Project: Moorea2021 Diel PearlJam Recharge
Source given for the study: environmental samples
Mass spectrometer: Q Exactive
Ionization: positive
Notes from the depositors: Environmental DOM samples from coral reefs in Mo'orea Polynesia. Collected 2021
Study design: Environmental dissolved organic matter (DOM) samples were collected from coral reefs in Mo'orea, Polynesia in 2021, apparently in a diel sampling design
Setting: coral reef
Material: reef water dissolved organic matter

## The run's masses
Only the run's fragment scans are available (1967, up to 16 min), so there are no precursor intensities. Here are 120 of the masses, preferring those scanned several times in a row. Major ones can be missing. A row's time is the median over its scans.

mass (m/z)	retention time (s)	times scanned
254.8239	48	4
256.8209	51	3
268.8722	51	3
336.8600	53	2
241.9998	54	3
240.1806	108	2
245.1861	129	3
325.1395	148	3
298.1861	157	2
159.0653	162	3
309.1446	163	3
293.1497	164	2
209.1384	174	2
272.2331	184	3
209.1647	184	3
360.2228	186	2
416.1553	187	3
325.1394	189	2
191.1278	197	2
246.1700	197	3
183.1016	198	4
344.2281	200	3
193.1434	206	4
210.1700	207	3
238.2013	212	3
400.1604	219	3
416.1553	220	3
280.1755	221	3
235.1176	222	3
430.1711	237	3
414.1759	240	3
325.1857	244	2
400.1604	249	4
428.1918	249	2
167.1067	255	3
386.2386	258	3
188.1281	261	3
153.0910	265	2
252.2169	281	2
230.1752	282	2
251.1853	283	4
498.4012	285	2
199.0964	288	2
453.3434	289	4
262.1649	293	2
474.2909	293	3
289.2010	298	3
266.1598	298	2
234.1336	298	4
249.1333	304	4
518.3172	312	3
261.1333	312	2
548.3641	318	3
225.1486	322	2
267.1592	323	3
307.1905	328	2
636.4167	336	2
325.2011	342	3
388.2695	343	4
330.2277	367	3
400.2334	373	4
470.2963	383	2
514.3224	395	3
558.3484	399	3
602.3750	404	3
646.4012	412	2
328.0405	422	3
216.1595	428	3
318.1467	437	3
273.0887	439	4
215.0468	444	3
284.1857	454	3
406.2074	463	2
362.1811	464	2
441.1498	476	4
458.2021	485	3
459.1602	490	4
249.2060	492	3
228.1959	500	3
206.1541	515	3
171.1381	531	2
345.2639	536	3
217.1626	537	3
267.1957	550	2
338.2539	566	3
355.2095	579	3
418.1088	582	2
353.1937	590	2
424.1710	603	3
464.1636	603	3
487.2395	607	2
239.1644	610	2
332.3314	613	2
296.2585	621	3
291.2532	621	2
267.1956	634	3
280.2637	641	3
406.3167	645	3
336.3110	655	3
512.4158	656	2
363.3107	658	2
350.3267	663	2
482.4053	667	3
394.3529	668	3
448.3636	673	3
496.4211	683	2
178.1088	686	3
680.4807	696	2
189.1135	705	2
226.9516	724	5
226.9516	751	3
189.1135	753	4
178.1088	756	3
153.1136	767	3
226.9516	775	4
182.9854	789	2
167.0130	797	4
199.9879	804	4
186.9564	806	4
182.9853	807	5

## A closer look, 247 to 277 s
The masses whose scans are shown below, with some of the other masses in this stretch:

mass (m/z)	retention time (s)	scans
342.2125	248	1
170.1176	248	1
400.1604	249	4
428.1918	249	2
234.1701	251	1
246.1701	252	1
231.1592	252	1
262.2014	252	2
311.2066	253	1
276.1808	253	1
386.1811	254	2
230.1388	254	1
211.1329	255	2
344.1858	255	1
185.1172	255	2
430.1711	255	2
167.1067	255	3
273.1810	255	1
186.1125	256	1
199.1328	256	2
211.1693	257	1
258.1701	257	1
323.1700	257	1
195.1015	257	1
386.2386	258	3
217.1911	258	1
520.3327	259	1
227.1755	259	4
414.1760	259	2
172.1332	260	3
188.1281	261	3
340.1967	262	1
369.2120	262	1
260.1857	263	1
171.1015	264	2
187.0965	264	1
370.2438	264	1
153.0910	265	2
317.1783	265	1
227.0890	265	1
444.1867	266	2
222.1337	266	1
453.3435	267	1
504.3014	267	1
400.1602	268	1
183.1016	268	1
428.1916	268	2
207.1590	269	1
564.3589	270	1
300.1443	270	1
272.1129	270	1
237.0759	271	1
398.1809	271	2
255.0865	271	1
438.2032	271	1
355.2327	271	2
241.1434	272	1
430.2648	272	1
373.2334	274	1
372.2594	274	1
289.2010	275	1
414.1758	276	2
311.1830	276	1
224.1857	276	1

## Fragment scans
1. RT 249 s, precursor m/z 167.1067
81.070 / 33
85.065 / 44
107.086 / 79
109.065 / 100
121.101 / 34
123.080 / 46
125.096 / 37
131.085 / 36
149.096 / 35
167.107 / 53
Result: Ion formula C10H15O2+; adduct and structure open. (p = 1.00).
Assigned peaks: 81.070 C6H9+ loss of C4H6O2 | 85.065 C5H9O+ loss of C5H6O | 107.086 C8H11+ loss of C2H4O2 | 109.065 C7H9O+ loss of C3H6O | 121.101 C9H13+ loss of CH2O2 | 123.080 C8H11O+ loss of C2H4O | 125.096 C8H13O+ loss of C2H2O | 131.085 C10H11+ loss of 2 H2O | 149.096 C10H13O+ loss of H2O | 167.107 C10H15O2+ precursor

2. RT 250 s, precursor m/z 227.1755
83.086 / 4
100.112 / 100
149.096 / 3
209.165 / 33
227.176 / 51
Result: Ion formula C12H23N2O2+; adduct and structure open. (p = 1.00).
Assigned peaks: 83.086 C6H11+ | 100.112 C6H14N+ | 209.165 C12H21N2O+ loss of H2O | 227.176 C12H23N2O2+ precursor

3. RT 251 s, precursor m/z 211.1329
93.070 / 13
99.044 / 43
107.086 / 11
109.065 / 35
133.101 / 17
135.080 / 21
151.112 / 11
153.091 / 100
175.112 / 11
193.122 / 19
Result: Ion formula C12H19O3+; adduct and structure open. (p = 1.00).
Assigned peaks: 93.070 C7H9+ | 99.044 C5H7O2+ | 107.086 C8H11+ | 109.065 C7H9O+ | 133.101 C10H13+ loss of C2H6O3 | 135.080 C9H11O+ loss of C3H8O2 | 151.112 C10H15O+ loss of C2H4O2 | 153.091 C9H13O2+ loss of C3H6O | 175.112 C12H15O+ loss of 2 H2O | 193.122 C12H17O2+ loss of H2O

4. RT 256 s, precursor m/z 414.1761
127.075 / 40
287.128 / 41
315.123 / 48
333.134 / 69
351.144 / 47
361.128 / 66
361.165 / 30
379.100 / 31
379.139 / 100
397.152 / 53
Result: Likely formula C19H24O9 ([M+NH4]+, ion C19H28NO9+). (p = 0.97).
Assigned peaks: 127.075 C7H11O2+ | 287.128 C17H19O4+ | 315.123 C18H19O5+ | 333.134 C18H21O6+ | 351.144 C18H23O7+ loss of CH5NO2 | 361.128 C19H21O7+ loss of 2 H2O + NH3 | 379.139 C19H23O8+ loss of H2O + NH3

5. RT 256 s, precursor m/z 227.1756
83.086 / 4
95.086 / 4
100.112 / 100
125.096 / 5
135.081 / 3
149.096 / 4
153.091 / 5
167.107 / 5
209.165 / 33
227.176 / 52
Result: Ion formula C12H23N2O2+; adduct and structure open. (p = 1.00).
Assigned peaks: 95.086 C7H11+ | 100.112 C6H14N+ | 125.096 C8H13O+ | 153.091 C9H13O2+ loss of C3H10N2 | 167.107 C10H15O2+ loss of C2H8N2 | 209.165 C12H21N2O+ loss of H2O | 227.176 C12H23N2O2+ precursor

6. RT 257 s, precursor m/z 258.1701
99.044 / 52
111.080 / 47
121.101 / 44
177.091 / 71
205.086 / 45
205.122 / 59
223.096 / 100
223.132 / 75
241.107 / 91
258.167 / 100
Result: Ion formula C13H24NO4+; adduct and structure open. (p = 0.97).
Assigned peaks: 99.044 C5H7O2+ | 111.080 C7H11O+ | 121.101 C9H13+ | 177.091 C11H13O2+ | 205.122 C13H17O2+ loss of 2 H2O + NH3 | 223.132 C13H19O3+ loss of H2O + NH3 | 258.167 C13H24NO4+ precursor

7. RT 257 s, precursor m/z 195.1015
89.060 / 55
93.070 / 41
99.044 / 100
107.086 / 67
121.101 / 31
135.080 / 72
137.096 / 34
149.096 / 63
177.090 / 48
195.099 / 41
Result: Ion formula C11H15O3+; adduct and structure open. May be an in-source fragment. (p = 0.92).
Assigned peaks: 93.070 C7H9+ | 99.044 C5H7O2+ loss of C6H8O | 107.086 C8H11+ loss of C3H4O3 | 121.101 C9H13+ loss of C2H2O3 | 135.080 C9H11O+ loss of C2H4O2 | 137.096 C9H13O+ loss of C2H2O2 | 149.096 C10H13O+ loss of CH2O2 | 177.090 C11H13O2+ loss of H2O

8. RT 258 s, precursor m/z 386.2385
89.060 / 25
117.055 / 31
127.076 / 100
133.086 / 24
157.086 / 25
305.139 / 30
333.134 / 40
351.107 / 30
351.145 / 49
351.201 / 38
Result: Ion formula C16H36NO9+; adduct and structure open. A better scan would help confirm this. Much of the strong signal is not assigned to this ion.

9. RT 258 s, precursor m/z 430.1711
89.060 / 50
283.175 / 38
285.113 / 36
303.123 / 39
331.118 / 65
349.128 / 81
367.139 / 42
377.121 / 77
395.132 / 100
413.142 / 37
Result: Ion formula C19H28NO10+; adduct and structure open. (p = 1.00).
Assigned peaks: 89.060 C4H9O2+ | 285.113 C17H17O4+ | 303.123 C17H19O5+ | 331.118 C18H19O6+ | 349.128 C18H21O7+ | 367.139 C18H23O8+ loss of CH5NO2

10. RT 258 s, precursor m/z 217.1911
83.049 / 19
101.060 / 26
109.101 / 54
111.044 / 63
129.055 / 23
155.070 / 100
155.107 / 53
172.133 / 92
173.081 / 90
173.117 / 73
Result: The ion at 109.101 would be the monomer if this is a proton-bound dimer. Neutral losses: C2H7N to 172.133. Fragments with one fitting formula: 172.133 C9H18NO2+, 109.101 C8H13+, 101.060 C5H9O2+.

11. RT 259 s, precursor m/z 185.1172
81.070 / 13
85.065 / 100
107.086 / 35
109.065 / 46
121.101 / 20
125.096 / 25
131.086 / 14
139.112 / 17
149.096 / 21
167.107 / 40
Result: Likely formula C10H16O3 ([M+H]+, ion C10H17O3+). (p = 0.89).
Ranked candidates for C10H16O3 [M+H]+: 3-isopropenyl-6-oxoheptanoic acid, C=C(C)C(CCC(C)=O)CC(=O)O 14% | something else 86%
Assigned peaks: 81.070 C6H9+ | 85.065 C5H9O+ | 107.086 C8H11+ loss of C2H6O3 | 109.065 C7H9O+ loss of C3H8O2 | 121.101 C9H13+ loss of CH2O2 + H2O | 125.096 C8H13O+ loss of C2H4O2 | 131.086 C10H11+ loss of 3 H2O | 139.112 C9H15O+ loss of CH2O2 | 149.096 C10H13O+ loss of 2 H2O | 167.107 C10H15O2+ loss of H2O

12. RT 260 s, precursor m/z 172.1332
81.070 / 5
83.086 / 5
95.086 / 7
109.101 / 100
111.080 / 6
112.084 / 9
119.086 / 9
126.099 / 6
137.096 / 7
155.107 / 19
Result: Ion formula C9H18NO2+; adduct and structure open. (p = 1.00).
Assigned peaks: 81.070 C6H9+ loss of C3H9NO2 | 83.086 C6H11+ loss of C3H7NO2 | 95.086 C7H11+ loss of C2H7NO2 | 109.101 C8H13+ loss of CH5NO2 | 111.080 C7H11O+ loss of C2H7NO | 119.086 C9H11+ loss of 2 H2O + NH3 | 137.096 C9H13O+ loss of H2O + NH3 | 155.107 C9H15O2+ loss of NH3

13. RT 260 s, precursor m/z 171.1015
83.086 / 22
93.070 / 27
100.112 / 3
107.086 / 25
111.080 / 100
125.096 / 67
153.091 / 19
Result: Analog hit: 3-phenyllactic acid | O=C(O)C(O)Cc1ccccc1 | [M+H]+ | delta +4.0313 | +H4. Ion C9H15O3+, neutral C9H14O3. Reads as four more hydrogens. The link is tentative.
Assigned peaks: 83.086 C6H11+ loss of C3H4O3 | 93.070 C7H9+ loss of C2H6O3 | 107.086 C8H11+ loss of CH2O2 + H2O | 111.080 C7H11O+ loss of C2H4O2 | 125.096 C8H13O+ loss of CH2O2 | 153.091 C9H13O2+ loss of H2O

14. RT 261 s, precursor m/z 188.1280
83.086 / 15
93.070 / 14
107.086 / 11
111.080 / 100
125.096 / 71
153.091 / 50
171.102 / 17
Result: Appears at about the same time as scan 13, and together they fit one molecule, C9H14O3, as [M+H]+ there and [M+NH4]+ here. That would make the ion C9H18NO3+.
Assigned peaks: 83.086 C6H11+ | 93.070 C7H9+ | 107.086 C8H11+ | 111.080 C7H11O+ loss of C2H7NO2 | 125.096 C8H13O+ loss of CH5NO2 | 153.091 C9H13O2+ loss of H2O + NH3 | 171.102 C9H15O3+ loss of NH3

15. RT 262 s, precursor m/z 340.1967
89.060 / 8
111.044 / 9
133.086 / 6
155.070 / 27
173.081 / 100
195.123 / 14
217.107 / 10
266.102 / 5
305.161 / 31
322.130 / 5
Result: [M+NH4]+ of C14H26O8; a weak lead is O=C(O)CCCCC(=O)OCCOCCOCCOCCO or something close to it. (p = 0.52).
Ranked candidates for C14H26O8 [M+NH4]+: O=C(O)CCCCC(=O)OCCOCCOCCOCCO 27% | bis[2-(2-hydroxyethoxy)ethyl] hexanedioate, O=C(CCCCC(=O)OCCOCCO)OCCOCCO 6% | something else 67%
Assigned peaks: 89.060 C4H9O2+ | 111.044 C6H7O2+ | 133.086 C6H13O3+ | 155.070 C8H11O3+ | 173.081 C8H13O4+ | 195.123 C8H19O5+

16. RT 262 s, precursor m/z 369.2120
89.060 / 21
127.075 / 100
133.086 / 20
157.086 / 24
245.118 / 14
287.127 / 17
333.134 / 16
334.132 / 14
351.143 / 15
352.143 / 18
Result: Likely formula C16H32O9 ([M+H]+, ion C16H33O9+). (p = 0.93).
Assigned peaks: 89.060 C4H9O2+ | 127.075 C7H11O2+ | 133.086 C6H13O3+ | 157.086 C8H13O3+

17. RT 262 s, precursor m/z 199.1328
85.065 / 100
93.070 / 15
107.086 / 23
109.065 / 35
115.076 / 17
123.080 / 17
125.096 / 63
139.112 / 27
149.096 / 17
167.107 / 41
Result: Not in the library, but it fragments like Methyl jasmonate (CCC=CCC1C(=O)CCC1CC(=O)OC) offset by -26.0157 = -C2H2. That gives C11H18O3 ([M+H]+). The scaffold is a hypothesis.
Assigned peaks: 85.065 C5H9O+ | 93.070 C7H9+ | 107.086 C8H11+ loss of C3H8O3 | 109.065 C7H9O+ loss of C4H10O2 | 123.080 C8H11O+ loss of C3H8O2 | 125.096 C8H13O+ loss of C3H6O2 | 139.112 C9H15O+ loss of C2H4O2 | 149.096 C10H13O+ | 167.107 C10H15O2+ loss of CH4O

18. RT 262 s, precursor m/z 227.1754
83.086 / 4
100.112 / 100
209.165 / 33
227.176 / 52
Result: Ion formula C12H23N2O2+; adduct and structure open. (p = 1.00).
Assigned peaks: 83.086 C6H11+ | 100.112 C6H14N+ | 209.165 C12H21N2O+ loss of H2O | 227.176 C12H23N2O2+ precursor

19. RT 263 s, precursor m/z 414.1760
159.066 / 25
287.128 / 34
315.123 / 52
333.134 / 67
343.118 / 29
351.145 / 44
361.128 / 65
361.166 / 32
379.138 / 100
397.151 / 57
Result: Likely formula C19H24O9 ([M+NH4]+, ion C19H28NO9+). (p = 0.96).
Assigned peaks: 159.066 C7H11O4+ | 287.128 C17H19O4+ | 315.123 C18H19O5+ | 333.134 C18H21O6+ | 343.118 C19H19O6+ | 351.145 C18H23O7+ loss of CH5NO2 | 361.128 C19H21O7+ loss of 2 H2O + NH3 | 379.138 C19H23O8+ loss of H2O + NH3 | 397.151 C19H25O9+ loss of NH3

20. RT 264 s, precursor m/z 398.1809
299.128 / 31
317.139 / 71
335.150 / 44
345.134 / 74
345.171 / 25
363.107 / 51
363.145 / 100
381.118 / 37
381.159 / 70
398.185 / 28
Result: Likely formula C19H24O8 ([M+NH4]+, ion C19H28NO8+). (p = 0.96).
Assigned peaks: 299.128 C18H19O4+ | 317.139 C18H21O5+ | 335.150 C18H23O6+ loss of CH5NO2 | 345.134 C19H21O6+ loss of 2 H2O + NH3 | 363.145 C19H23O7+ loss of H2O + NH3 | 398.185 C19H28NO8+ precursor

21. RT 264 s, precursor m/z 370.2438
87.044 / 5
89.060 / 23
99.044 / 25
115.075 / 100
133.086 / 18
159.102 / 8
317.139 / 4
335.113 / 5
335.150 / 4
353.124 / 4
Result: Likely formula C16H32O8 ([M+NH4]+, ion C16H36NO8+). (p = 0.96).
Assigned peaks: 87.044 C4H7O2+ | 89.060 C4H9O2+ | 99.044 C5H7O2+ | 115.075 C6H11O2+ | 133.086 C6H13O3+ | 159.102 C8H15O3+

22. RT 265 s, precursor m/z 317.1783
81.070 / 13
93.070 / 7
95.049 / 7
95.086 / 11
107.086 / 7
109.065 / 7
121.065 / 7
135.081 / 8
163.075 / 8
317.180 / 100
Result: Tentative composition C16H29O4S+. Another ion of the same compound would help confirm this. (p = 0.63).
Assigned peaks: 81.070 C6H9+ | 93.070 C7H9+ | 95.049 C6H7O+ | 95.086 C7H11+ | 107.086 C8H11+ | 109.065 C7H9O+ | 121.065 C8H9O+ | 135.081 C9H11O+ | 163.075 C10H11O2+ | 317.180 C16H29O4S+ precursor

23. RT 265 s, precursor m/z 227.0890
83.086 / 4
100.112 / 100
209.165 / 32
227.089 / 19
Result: Ion formula C9H16NaO5+; adduct and structure open. Another ion of the same compound would help confirm this. Much of the strong signal is not assigned to this ion.

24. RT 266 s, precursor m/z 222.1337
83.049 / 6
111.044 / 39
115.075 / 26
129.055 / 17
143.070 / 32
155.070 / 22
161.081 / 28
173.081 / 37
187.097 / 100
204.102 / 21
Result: Likely formula C9H16O5 ([M+NH4]+, ion C9H20NO5+). (p = 1.00).
Ranked candidates for C9H16O5 [M+NH4]+: COC(=O)CCCCC(=O)OCCO (in silico) 6% | O=C(O)CCCCCC(=O)OCCO (in silico) 5% | something else 89%
Assigned peaks: 83.049 C5H7O+ | 111.044 C6H7O2+ | 115.075 C6H11O2+ | 129.055 C6H9O3+ | 143.070 C7H11O3+ | 155.070 C8H11O3+ | 161.081 C7H13O4+ loss of C2H7NO | 173.081 C8H13O4+ | 187.097 C9H15O4+ loss of H2O + NH3

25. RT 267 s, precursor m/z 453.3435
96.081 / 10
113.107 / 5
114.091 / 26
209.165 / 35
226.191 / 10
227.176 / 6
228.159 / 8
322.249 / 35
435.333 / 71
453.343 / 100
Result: Ion formula C24H45N4O4+; adduct and structure open. (p = 0.99). Likely class: Lactams.
Assigned peaks: 96.081 C6H10N+ | 113.107 C6H13N2+ | 114.091 C6H12NO+ | 209.165 C12H21N2O+ | 226.191 C12H24N3O+ | 227.176 C12H23N2O2+ | 228.159 C12H22NO3+ | 322.249 C18H32N3O2+ | 435.333 C24H43N4O3+ loss of H2O | 453.343 C24H45N4O4+ precursor

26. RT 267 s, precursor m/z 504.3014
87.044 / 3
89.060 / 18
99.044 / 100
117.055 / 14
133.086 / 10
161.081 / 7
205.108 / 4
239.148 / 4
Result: Likely formula C21H42O12 ([M+NH4]+, ion C21H46NO12+). (p = 0.93). Likely class: Carboxylic acids and derivatives.
Ranked candidates for C21H42O12 [M+NH4]+: O=C(O)CCOCCOCCOCCOCCOCCOCCOCCOCCOCCO 26% | O=C(CCOCCOCCOCCOCCOCCOCCOCCOCCO)OCCO (in silico) 7% | something else 67%
Assigned peaks: 89.060 C4H9O2+ | 99.044 C5H7O2+ | 117.055 C5H9O3+ | 133.086 C6H13O3+ | 161.081 C7H13O4+ | 239.148 C10H23O6+

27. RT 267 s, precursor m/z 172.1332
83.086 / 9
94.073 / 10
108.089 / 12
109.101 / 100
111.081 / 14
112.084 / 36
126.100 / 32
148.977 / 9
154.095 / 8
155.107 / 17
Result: Likely formula C9H14O2 ([M+NH4]+, ion C9H18NO2+). (p = 0.95).
Assigned peaks: 83.086 C6H11+ loss of C3H7NO2 | 109.101 C8H13+ loss of CH5NO2 | 111.081 C7H11O+ loss of C2H7NO | 155.107 C9H15O2+ loss of NH3

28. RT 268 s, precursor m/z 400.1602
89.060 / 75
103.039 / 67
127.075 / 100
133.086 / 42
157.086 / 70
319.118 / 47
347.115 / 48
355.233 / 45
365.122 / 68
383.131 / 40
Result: Likely formula C18H22O9 ([M+NH4]+, ion C18H26NO9+). (p = 0.97).
Assigned peaks: 89.060 C4H9O2+ | 103.039 C4H7O3+ | 127.075 C7H11O2+ | 133.086 C6H13O3+ | 157.086 C8H13O3+ | 319.118 C17H19O6+ | 365.122 C18H21O8+ loss of H2O + NH3

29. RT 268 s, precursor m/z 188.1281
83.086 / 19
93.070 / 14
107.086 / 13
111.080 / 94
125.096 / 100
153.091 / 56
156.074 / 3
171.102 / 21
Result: Elutes with scan 13, and together they fit one molecule, C9H14O3, as [M+H]+ there and [M+NH4]+ here. So this ion is probably C9H18NO3+.
Assigned peaks: 83.086 C6H11+ | 93.070 C7H9+ | 107.086 C8H11+ | 111.080 C7H11O+ loss of C2H7NO2 | 125.096 C8H13O+ loss of CH5NO2 | 153.091 C9H13O2+ loss of H2O + NH3 | 171.102 C9H15O3+ loss of NH3

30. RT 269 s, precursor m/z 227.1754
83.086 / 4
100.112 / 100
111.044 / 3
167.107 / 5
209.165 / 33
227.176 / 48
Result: Ion formula C12H23N2O2+; adduct and structure open. (p = 1.00).
Assigned peaks: 83.086 C6H11+ | 100.112 C6H14N+ | 167.107 C10H15O2+ loss of C2H8N2 | 209.165 C12H21N2O+ loss of H2O | 227.176 C12H23N2O2+ precursor

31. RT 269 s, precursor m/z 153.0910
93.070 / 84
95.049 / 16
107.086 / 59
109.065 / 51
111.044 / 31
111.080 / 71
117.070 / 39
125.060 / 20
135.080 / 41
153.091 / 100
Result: Comes out with scan 13, and together they fit one molecule, C9H14O3, as [M+H]+ there and [M+H-H2O]+ here. That would make the ion C9H13O2+.
Assigned peaks: 93.070 C7H9+ loss of C2H4O2 | 95.049 C6H7O+ loss of C3H6O | 107.086 C8H11+ loss of CH2O2 | 109.065 C7H9O+ loss of C2H4O | 111.044 C6H7O2+ loss of C3H6 | 111.080 C7H11O+ loss of C2H2O | 117.070 C9H9+ loss of 2 H2O | 125.060 C7H9O2+ loss of C2H4 | 135.080 C9H11O+ loss of H2O | 153.091 C9H13O2+ precursor

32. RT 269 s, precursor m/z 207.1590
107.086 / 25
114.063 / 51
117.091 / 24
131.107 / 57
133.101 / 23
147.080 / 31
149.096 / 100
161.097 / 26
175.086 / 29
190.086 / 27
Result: Likely formula C10H22O4 ([M+H]+, ion C10H23O4+). Much of the strong signal is not assigned to this ion.

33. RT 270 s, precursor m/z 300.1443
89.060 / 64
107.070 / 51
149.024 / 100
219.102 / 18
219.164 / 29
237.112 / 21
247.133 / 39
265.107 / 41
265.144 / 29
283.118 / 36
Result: Likely formula C14H18O6 ([M+NH4]+, ion C14H22NO6+). (p = 0.95).
Assigned peaks: 89.060 C4H9O2+ | 107.070 C4H11O3+ | 149.024 C8H5O3+ | 219.102 C13H15O3+ | 237.112 C13H17O4+ loss of CH5NO2 | 265.107 C14H17O5+ loss of H2O + NH3 | 283.118 C14H19O6+ loss of NH3

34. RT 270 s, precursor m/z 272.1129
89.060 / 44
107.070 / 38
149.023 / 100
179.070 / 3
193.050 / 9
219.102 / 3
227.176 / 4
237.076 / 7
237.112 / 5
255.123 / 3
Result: Ion formula C12H18NO6+; adduct and structure open. (p = 1.00). Likely class: Benzene and substituted derivatives.
Assigned peaks: 89.060 C4H9O2+ | 107.070 C4H11O3+ | 149.023 C8H5O3+ | 193.050 C10H9O4+ | 237.076 C12H13O5+ loss of H2O + NH3

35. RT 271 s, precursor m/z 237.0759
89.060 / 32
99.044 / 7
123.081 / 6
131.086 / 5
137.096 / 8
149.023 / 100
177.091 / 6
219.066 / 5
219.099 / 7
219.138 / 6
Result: Ion formula C12H13O5+; adduct and structure open. (p = 1.00).
Assigned peaks: 89.060 C4H9O2+ | 99.044 C5H7O2+ | 123.081 C8H11O+ | 131.086 C10H11+ | 137.096 C9H13O+ loss of C3O4 | 149.023 C8H5O3+ loss of C4H8O2 | 219.066 C12H11O4+ loss of H2O

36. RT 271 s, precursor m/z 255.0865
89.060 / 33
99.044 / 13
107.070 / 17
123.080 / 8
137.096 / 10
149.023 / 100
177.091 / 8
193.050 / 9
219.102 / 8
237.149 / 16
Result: [M+H]+ of C12H14O6; best candidate, uncertain: 2-[2-(2-hydroxyethoxy)ethoxycarbonyl]benzoic acid, O=C(O)c1ccccc1C(=O)OCCOCCO. (p = 0.53). Likely class: Benzene and substituted derivatives.
Ranked candidates for C12H14O6 [M+H]+: 2-[2-(2-hydroxyethoxy)ethoxycarbonyl]benzoic acid, O=C(O)c1ccccc1C(=O)OCCOCCO 53% | bis(2-hydroxyethyl) benzene-1,2-dicarboxylate, O=C(OCCO)c1ccccc1C(=O)OCCO 5% | something else 42%
Assigned peaks: 89.060 C4H9O2+ | 99.044 C5H7O2+ | 107.070 C4H11O3+ | 123.080 C8H11O+ | 137.096 C9H13O+ | 149.023 C8H5O3+ | 177.091 C11H13O2+ loss of CH2O4 | 193.050 C10H9O4+ loss of C2H6O2

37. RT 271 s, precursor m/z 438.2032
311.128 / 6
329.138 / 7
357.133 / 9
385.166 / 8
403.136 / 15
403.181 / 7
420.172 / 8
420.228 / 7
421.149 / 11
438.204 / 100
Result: No annotation.

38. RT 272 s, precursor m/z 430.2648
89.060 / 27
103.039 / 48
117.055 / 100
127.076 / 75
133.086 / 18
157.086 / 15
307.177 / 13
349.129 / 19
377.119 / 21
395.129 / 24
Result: Likely formula C18H36O10 ([M+NH4]+, ion C18H40NO10+). (p = 0.96).
Assigned peaks: 89.060 C4H9O2+ | 103.039 C4H7O3+ | 117.055 C5H9O3+ | 127.076 C7H11O2+ | 133.086 C6H13O3+ | 157.086 C8H13O3+

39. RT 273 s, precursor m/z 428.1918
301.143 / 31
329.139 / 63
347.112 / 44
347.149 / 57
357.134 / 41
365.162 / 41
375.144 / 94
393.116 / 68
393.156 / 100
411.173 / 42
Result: Likely formula C20H26O9 ([M+NH4]+, ion C20H30NO9+). (p = 0.96).
Assigned peaks: 301.143 C18H21O4+ | 329.139 C19H21O5+ | 347.112 C18H19O7+ | 347.149 C19H23O6+ | 357.134 C20H21O6+ | 375.144 C20H23O7+ loss of 2 H2O + NH3 | 393.156 C20H25O8+ loss of H2O + NH3

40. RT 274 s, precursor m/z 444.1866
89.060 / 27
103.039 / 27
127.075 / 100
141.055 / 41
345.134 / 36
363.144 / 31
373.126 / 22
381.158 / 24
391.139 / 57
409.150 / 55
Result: Ion formula C20H30NO10+; adduct and structure open. A better scan would help confirm this. (p = 0.98).
Assigned peaks: 89.060 C4H9O2+ | 103.039 C4H7O3+ | 127.075 C7H11O2+ | 141.055 C7H9O3+ | 345.134 C19H21O6+ | 363.144 C19H23O7+ | 391.139 C20H23O8+ loss of 2 H2O + NH3 | 409.150 C20H25O9+ loss of H2O + NH3

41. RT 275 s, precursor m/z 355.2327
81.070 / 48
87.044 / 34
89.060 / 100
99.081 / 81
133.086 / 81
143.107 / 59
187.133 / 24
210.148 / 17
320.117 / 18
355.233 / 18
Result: Likely formula C16H34O8 ([M+H]+, ion C16H35O8+). (p = 0.96).
Assigned peaks: 81.070 C6H9+ | 87.044 C4H7O2+ | 89.060 C4H9O2+ | 99.081 C6H11O+ | 133.086 C6H13O3+ | 143.107 C8H15O2+ | 187.133 C10H19O3+ | 355.233 C16H35O8+ precursor

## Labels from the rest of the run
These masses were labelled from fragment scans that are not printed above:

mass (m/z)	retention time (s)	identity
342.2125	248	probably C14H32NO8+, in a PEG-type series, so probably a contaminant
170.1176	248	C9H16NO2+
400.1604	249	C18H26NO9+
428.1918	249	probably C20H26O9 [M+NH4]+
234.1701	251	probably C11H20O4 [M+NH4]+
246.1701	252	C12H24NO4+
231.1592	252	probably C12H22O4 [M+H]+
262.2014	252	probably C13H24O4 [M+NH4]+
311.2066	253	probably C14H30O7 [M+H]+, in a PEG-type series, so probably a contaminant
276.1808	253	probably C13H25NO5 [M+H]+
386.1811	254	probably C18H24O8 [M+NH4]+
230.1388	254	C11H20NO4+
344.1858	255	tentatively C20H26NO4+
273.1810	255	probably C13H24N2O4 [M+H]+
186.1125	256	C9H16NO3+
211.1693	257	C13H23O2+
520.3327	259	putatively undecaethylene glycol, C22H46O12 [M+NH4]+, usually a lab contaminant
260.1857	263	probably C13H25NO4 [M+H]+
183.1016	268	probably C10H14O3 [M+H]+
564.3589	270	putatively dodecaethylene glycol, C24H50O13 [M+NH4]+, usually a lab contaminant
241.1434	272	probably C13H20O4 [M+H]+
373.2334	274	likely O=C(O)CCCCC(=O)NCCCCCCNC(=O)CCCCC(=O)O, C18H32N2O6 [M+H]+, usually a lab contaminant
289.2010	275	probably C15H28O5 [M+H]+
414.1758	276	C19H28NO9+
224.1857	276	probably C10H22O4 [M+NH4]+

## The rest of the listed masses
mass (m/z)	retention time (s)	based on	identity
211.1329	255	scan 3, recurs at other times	C12H19O3+ (perhaps background, or a peak's tail)
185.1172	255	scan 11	probably C10H16O3 [M+H]+
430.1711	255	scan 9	C19H28NO10+
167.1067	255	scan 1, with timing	probably [M+H-H2O]+ of the molecule that gives 185.1172 (C10H16O3)
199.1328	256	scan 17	probably C11H18O3 [M+H]+
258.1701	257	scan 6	C13H24NO4+
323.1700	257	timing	probably [M+H]+ of the molecule that gives 340.1967 (tentatively O=C(O)CCCCC(=O)OCCOCCOCCOCCO or an isomer), usually a lab contaminant
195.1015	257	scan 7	C11H15O3+
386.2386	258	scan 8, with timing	probably [M+NH4]+ of the molecule that gives 369.2120 (C16H32O9)
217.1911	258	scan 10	no label
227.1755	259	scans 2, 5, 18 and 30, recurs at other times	C12H23N2O2+ (perhaps background, or a peak's tail)
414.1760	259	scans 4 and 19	probably C19H24O9 [M+NH4]+
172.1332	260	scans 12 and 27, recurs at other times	probably C9H14O2 [M+NH4]+ (perhaps background, or a peak's tail)
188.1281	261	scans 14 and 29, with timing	probably [M+NH4]+ of the molecule that gives 171.1015 (C9H14O3)
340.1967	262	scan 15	tentatively O=C(O)CCCCC(=O)OCCOCCOCCOCCO or an isomer, C14H26O8 [M+NH4]+, usually a lab contaminant
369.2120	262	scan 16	probably C16H32O9 [M+H]+
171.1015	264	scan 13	probably C9H14O3 [M+H]+
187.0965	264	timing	probably [M+H-H2O]+ of the molecule that gives 222.1337 (C9H16O5)
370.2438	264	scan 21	probably C16H32O8 [M+NH4]+
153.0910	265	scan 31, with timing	probably [M+H-H2O]+ of the molecule that gives 171.1015 (C9H14O3)
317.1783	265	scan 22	tentatively C16H29O4S+
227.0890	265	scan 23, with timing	probably [M+Na]+ of the molecule that gives 222.1337 (C9H16O5)
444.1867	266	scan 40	probably C20H30NO10+
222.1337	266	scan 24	probably C9H16O5 [M+NH4]+
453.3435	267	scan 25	C24H45N4O4+
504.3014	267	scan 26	probably C21H42O12 [M+NH4]+
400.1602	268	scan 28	probably C18H22O9 [M+NH4]+
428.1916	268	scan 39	probably C20H26O9 [M+NH4]+
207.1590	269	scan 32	probably C10H22O4 [M+H]+ (the spectrum may be mixed)
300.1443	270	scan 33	probably C14H18O6 [M+NH4]+
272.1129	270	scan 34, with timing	probably [M+NH4]+ of the molecule that gives 255.0865 (C12H14O6), usually a lab contaminant
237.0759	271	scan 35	C12H13O5+
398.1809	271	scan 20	probably C19H24O8 [M+NH4]+
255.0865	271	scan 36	tentatively 2-[2-(2-hydroxyethoxy)ethoxycarbonyl]benzoic acid, C12H14O6 [M+H]+, usually a lab contaminant
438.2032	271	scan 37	no label
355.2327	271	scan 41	probably C16H34O8 [M+H]+, in a PEG-type series, so probably a contaminant
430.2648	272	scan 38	probably C18H36O10 [M+NH4]+, in a PEG-type series, so probably a contaminant
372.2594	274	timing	probably [M+NH4]+ of the molecule that gives 355.2327 (C16H34O8), in a PEG-type series, so probably a contaminant
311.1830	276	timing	probably [M+Na]+ of the molecule that gives 289.2010 (C15H28O5)

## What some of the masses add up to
- At 255 s, 2 masses probably come from one molecule, C10H16O3: 185.1172 [M+H]+ and 167.1067 [M+H-H2O]+.
- At 262 s, 2 masses probably come from one molecule, tentatively O=C(O)CCCCC(=O)OCCOCCOCCOCCO or an isomer (C14H26O8), usually a lab contaminant: 340.1967 [M+NH4]+ and 323.1700 [M+H]+.
- At 262 s, 2 masses probably come from one molecule, C16H32O9: 369.2120 [M+H]+ and 386.2386 [M+NH4]+.
- At 264 s, 3 masses probably come from one molecule, C9H14O3: 171.1015 [M+H]+, 188.1281 [M+NH4]+ and 153.0910 [M+H-H2O]+.
- At 266 s, 3 masses probably come from one molecule, C9H16O5: 222.1337 [M+NH4]+, 227.0890 [M+Na]+ and 187.0965 [M+H-H2O]+.
- At 271 s, 2 masses probably come from one molecule, tentatively 2-[2-(2-hydroxyethoxy)ethoxycarbonyl]benzoic acid (C12H14O6), usually a lab contaminant: 255.0865 [M+H]+ and 272.1129 [M+NH4]+.
- At 271 s, 2 masses probably come from one molecule, C16H34O8, in a PEG-type series, so probably a contaminant: 355.2327 [M+H]+ and 372.2594 [M+NH4]+.
- At 275 s, 2 masses probably come from one molecule, C15H28O5: 289.2010 [M+H]+ and 311.1830 [M+Na]+.